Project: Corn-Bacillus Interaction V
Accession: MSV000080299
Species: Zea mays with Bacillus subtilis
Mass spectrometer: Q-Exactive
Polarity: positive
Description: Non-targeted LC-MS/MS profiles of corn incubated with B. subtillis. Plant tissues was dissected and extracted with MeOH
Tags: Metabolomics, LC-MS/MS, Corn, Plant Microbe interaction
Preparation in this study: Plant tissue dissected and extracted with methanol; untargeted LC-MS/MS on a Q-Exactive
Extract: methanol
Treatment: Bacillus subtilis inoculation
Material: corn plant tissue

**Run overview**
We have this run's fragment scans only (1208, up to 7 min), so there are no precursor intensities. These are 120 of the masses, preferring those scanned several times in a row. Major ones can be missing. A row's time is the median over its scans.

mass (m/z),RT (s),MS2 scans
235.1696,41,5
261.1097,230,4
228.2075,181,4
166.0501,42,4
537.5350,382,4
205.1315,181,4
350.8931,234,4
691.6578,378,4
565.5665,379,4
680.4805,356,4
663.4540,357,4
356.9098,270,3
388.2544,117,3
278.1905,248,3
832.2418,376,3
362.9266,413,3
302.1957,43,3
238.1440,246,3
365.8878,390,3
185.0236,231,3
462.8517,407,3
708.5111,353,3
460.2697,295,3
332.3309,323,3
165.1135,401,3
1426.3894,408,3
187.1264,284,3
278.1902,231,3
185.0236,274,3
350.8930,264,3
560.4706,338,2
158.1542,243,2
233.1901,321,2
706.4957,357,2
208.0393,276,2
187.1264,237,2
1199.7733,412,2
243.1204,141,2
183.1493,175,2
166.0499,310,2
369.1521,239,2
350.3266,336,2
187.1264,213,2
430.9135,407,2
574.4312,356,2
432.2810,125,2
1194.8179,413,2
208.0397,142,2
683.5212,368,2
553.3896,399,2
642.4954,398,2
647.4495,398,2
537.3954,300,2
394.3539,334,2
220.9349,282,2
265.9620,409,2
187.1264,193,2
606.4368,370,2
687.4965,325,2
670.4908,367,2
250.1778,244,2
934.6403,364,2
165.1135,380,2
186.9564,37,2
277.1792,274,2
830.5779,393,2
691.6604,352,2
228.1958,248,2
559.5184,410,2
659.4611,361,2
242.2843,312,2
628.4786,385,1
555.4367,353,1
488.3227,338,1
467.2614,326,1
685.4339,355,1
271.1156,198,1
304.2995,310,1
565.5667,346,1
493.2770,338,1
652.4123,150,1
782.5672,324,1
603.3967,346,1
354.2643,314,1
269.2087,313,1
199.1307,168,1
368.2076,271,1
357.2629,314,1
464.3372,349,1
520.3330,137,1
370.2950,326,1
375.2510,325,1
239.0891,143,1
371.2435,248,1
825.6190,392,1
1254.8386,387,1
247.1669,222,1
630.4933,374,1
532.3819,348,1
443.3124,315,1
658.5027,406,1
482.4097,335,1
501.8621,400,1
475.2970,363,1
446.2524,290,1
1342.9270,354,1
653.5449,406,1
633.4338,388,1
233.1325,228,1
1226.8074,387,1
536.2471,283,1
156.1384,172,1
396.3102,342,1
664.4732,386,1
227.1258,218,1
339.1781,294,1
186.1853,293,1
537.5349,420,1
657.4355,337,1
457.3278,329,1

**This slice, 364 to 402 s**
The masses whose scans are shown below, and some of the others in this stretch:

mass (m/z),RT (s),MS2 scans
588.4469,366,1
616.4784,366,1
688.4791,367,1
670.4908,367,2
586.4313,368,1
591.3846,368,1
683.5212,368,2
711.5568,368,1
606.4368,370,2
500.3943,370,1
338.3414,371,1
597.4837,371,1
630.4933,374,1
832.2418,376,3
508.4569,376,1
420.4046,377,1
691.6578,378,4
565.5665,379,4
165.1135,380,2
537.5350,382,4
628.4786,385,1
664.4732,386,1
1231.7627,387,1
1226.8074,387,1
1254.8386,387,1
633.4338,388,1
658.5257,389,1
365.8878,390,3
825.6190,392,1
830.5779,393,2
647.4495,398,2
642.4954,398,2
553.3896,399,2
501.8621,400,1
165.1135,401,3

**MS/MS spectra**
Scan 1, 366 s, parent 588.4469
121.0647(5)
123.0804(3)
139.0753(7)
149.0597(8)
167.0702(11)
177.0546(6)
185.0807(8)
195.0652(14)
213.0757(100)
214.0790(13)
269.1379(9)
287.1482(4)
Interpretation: Ion C32H62NO8+, likely [M+NH4]+ of C32H58O8; structure open. Class: Carboxylic acids and derivatives.
Fragment ions: 121.0647 C8H9O+; 139.0753 C8H11O2+; 149.0597 C9H9O2+; 167.0702 C9H11O3+; 177.0546 C10H9O3+; 185.0807 C9H13O4+; 195.0652 C10H11O4+; 213.0757 C10H13O5+; 269.1379 C14H21O5+; 287.1482 C14H23O6+
Ranked candidates for C32H58O8 [M+NH4]+: 0.27 tris(2-ethylhexyl) 2-acetyloxypropane-1,2,3-tricarboxylate, CCCCC(CC)COC(=O)CC(CC(=O)OCC(CC)CCCC)(OC(C)=O)C(=O)OCC(CC)CCCC; 0.73 something else

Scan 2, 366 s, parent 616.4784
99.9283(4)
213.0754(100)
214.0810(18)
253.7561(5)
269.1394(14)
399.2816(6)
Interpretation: Tentative composition C34H66NO8+.
Fragment ions: 213.0754 C10H13O5+; 269.1394 C14H21O5+

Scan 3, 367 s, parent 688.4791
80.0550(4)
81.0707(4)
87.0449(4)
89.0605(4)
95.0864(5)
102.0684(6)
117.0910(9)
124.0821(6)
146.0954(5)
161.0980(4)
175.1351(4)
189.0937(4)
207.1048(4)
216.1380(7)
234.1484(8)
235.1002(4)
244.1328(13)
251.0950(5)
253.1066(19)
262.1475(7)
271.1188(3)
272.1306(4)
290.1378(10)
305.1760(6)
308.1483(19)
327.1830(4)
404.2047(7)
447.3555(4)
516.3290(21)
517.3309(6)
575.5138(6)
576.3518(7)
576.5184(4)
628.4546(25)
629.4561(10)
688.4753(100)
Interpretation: Tentative composition C38H67NNaO8+. A better scan would help confirm this.
Fragment ions: 81.0707 C6H9+; 87.0449 C4H7O2+; 95.0864 C7H11+; 117.0910 C6H13O2+; 175.1351 C12H17N+•; 207.1048 C15H13N+•; 216.1380 C14H18NO+; 234.1484 C14H20NO2+; 235.1002 C16H13NO+•; 244.1328 C15H18NO2+; 251.0950 C16H13NO2+•; 253.1066 C13H17O5+; 271.1188 C13H19O6+; 305.1760 C18H25O4+; 327.1830 C20H25NO3+•; 404.2047 C20H31NNaO6+; 516.3290 C28H47NNaO6+; 576.3518 C30H51NNaO8+; 628.4546 C36H63NNaO6+; 688.4753 C38H67NNaO8+ (precursor)

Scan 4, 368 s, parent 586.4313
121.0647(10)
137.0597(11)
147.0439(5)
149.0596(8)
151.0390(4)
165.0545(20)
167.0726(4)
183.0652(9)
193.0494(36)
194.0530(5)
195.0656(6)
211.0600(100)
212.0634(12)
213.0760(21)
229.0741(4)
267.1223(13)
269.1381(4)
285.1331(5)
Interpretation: Tentative composition C32H60NO8+.
Fragment ions: 121.0647 C8H9O+; 137.0597 C8H9O2+; 147.0439 C9H7O2+; 149.0596 C9H9O2+; 151.0390 C8H7O3+; 165.0545 C9H9O3+; 183.0652 C9H11O4+; 193.0494 C10H9O4+; 195.0656 C10H11O4+; 211.0600 C10H11O5+; 213.0760 C10H13O5+; 267.1223 C14H19O5+; 285.1331 C14H21O6+

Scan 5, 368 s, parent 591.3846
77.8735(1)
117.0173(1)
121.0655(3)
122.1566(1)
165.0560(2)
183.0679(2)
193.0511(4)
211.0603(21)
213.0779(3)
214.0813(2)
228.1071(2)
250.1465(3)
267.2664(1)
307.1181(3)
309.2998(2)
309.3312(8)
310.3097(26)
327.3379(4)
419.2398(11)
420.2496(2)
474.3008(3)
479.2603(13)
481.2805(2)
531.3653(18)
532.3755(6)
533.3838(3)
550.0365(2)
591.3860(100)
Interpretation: Tentative composition C32H56NaO8+. This ion alone may not settle the call.
Fragment ions: 117.0173 C4H5O4+; 121.0655 C8H9O+; 211.0603 C10H11O5+; 307.1181 C16H19O6+; 419.2398 C22H36NaO6+; 479.2603 C24H40NaO8+; 531.3653 C30H52NaO6+; 591.3860 C32H56NaO8+ (precursor)

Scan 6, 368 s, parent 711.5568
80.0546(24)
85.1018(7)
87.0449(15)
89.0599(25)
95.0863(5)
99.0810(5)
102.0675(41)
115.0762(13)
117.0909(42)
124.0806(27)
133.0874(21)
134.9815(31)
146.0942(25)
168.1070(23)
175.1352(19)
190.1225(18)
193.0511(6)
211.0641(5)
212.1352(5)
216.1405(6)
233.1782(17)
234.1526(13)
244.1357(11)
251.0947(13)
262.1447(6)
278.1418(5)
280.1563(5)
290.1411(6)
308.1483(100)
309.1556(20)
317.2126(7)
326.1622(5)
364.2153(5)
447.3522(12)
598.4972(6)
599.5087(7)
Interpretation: No formula scored well. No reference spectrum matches.

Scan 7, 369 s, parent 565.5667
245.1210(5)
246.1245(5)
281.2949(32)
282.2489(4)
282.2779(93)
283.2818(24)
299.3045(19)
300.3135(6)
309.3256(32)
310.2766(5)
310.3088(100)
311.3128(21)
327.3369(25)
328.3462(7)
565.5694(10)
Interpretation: [M+H]+ of C36H72N2O2; probably N-[2-(hexadecanoylamino)ethyl]octadecanamide, CCCCCCCCCCCCCCCCCC(=O)NCCNC(=O)CCCCCCCCCCCCCCC or a near isomer. Class: Fatty Acyls.
Fragment ions: 281.2949 C18H37N2+; 282.2779 C18H36NO+; 299.3045 C18H39N2O+; 309.3256 C20H41N2+; 310.3088 C20H40NO+; 327.3369 C20H43N2O+; 565.5694 C36H73N2O2+ (precursor)

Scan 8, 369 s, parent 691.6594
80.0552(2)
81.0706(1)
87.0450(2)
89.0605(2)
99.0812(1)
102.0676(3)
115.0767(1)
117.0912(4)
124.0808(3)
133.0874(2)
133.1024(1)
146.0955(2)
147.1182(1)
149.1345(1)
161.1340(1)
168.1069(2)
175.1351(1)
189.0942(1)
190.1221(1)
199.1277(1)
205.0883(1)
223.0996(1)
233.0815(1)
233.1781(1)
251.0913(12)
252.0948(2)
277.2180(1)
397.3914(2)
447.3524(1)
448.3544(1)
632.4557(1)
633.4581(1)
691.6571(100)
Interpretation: No formula scored well. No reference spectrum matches.

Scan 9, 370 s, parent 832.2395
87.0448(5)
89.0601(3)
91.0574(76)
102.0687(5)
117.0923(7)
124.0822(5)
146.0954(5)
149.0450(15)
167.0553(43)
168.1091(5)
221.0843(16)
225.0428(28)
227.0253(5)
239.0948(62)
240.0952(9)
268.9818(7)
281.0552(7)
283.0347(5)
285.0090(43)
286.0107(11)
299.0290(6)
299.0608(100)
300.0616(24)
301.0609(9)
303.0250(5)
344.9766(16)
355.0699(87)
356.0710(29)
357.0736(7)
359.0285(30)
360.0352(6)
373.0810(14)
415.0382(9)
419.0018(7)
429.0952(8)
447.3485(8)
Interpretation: Reads as siloxane background ion.

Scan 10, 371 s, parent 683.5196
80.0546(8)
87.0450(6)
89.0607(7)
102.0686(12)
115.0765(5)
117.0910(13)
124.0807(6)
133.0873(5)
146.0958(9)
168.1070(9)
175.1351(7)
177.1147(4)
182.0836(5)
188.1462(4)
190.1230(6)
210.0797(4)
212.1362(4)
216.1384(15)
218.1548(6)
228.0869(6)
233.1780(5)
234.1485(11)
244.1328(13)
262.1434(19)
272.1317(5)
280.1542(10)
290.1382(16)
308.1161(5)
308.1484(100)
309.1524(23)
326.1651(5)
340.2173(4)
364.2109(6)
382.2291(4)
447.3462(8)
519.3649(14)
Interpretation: Tentative composition C38H71N2O8+. This ion alone may not settle the call.
Fragment ions: 87.0450 C4H7O2+; 117.0910 C6H13O2+; 146.0958 C10H12N+; 190.1230 C12H16NO+; 216.1384 C14H18NO+; 218.1548 C14H20NO+; 228.0869 C10H14NO5+; 234.1485 C14H20NO2+; 244.1328 C15H18NO2+; 262.1434 C15H20NO3+; 280.1542 C15H22NO4+; 290.1382 C16H20NO4+; 308.1484 C16H22NO5+; 364.2109 C20H30NO5+; 447.3462 C28H47O4+; 519.3649 C26H51N2O8+

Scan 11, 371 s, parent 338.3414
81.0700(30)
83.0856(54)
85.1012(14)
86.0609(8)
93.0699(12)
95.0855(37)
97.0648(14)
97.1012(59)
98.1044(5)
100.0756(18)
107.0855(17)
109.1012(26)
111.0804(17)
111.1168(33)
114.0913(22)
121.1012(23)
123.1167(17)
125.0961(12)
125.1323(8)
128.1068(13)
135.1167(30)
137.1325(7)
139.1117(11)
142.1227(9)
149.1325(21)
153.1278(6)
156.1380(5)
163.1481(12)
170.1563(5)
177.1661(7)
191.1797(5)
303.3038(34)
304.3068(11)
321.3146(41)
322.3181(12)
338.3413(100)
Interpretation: Ion C22H44NO+, likely [M+H]+ of C22H43NO; structure open. Class: Fatty Acyls.
Fragment ions: 81.0700 C6H9+; 83.0856 C6H11+; 85.1012 C6H13+; 86.0609 C4H8NO+; 93.0699 C7H9+; 95.0855 C7H11+; 97.0648 C6H9O+; 97.1012 C7H13+; 100.0756 C5H10NO+; 107.0855 C8H11+; 109.1012 C8H13+; 111.0804 C7H11O+; 111.1168 C8H15+; 114.0913 C6H12NO+; 121.1012 C9H13+; 123.1167 C9H15+; 125.0961 C8H13O+; 125.1323 C9H17+; 128.1068 C7H14NO+; 135.1167 C10H15+; 137.1325 C10H17+; 139.1117 C9H15O+; 142.1227 C8H16NO+; 149.1325 C11H17+; 153.1278 C10H17O+; 156.1380 C9H18NO+; 163.1481 C12H19+; 303.3038 C22H39+; 321.3146 C22H41O+; 338.3413 C22H44NO+ (precursor)

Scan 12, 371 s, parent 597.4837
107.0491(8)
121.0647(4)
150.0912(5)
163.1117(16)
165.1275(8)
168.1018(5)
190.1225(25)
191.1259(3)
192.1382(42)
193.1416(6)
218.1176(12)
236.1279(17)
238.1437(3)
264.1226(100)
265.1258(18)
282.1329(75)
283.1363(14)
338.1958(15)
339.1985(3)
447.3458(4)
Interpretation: Tentative composition C39H65O4+. A better scan would help confirm this. Much of the strong signal is not assigned to this ion.

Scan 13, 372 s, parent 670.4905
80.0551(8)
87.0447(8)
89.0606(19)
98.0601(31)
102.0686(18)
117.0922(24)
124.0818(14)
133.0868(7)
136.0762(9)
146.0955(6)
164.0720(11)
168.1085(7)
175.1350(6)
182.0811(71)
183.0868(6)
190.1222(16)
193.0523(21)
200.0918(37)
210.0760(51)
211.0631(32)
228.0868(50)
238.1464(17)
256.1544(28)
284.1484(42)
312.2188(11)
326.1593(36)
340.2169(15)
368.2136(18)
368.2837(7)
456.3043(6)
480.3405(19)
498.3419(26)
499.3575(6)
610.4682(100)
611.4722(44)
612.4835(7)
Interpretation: Precursor loses C2H4O2 to 610.4682. No formula scored well. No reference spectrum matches.

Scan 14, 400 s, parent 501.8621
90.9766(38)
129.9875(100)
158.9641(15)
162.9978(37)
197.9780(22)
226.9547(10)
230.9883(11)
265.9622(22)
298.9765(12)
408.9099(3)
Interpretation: Reads as inorganic or metal-containing ion.

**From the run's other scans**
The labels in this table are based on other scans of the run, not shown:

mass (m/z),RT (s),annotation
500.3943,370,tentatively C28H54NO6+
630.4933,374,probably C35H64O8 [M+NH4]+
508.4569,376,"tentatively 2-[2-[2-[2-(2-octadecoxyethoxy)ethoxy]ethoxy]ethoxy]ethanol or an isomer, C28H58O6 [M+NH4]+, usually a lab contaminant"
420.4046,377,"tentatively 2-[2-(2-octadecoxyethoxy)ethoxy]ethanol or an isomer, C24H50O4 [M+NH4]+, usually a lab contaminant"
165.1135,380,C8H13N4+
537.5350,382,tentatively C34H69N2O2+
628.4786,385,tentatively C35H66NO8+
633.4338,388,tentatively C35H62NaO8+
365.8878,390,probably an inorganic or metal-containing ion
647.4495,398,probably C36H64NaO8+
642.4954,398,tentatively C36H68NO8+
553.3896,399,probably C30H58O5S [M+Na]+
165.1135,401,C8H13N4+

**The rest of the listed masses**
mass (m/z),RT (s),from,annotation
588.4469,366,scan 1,probably C32H58O8 [M+NH4]+
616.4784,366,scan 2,tentatively C34H66NO8+
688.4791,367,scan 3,tentatively C38H67NNaO8+
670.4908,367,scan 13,unlabelled
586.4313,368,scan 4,tentatively C32H60NO8+
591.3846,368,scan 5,tentatively C32H56NaO8+
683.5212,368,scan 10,tentatively C38H71N2O8+
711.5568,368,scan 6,unlabelled
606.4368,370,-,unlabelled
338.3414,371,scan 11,probably C22H43NO [M+H]+
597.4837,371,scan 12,tentatively C39H65O4+ (the spectrum may be mixed)
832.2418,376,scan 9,probably a siloxane background ion
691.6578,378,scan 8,unlabelled
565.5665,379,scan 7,"likely N-[2-(hexadecanoylamino)ethyl]octadecanamide or an isomer, C36H72N2O2 [M+H]+, usually a lab contaminant"
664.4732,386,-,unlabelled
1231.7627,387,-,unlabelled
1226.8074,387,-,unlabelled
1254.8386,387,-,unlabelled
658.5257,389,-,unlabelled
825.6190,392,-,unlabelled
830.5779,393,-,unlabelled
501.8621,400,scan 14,probably an inorganic or metal-containing ion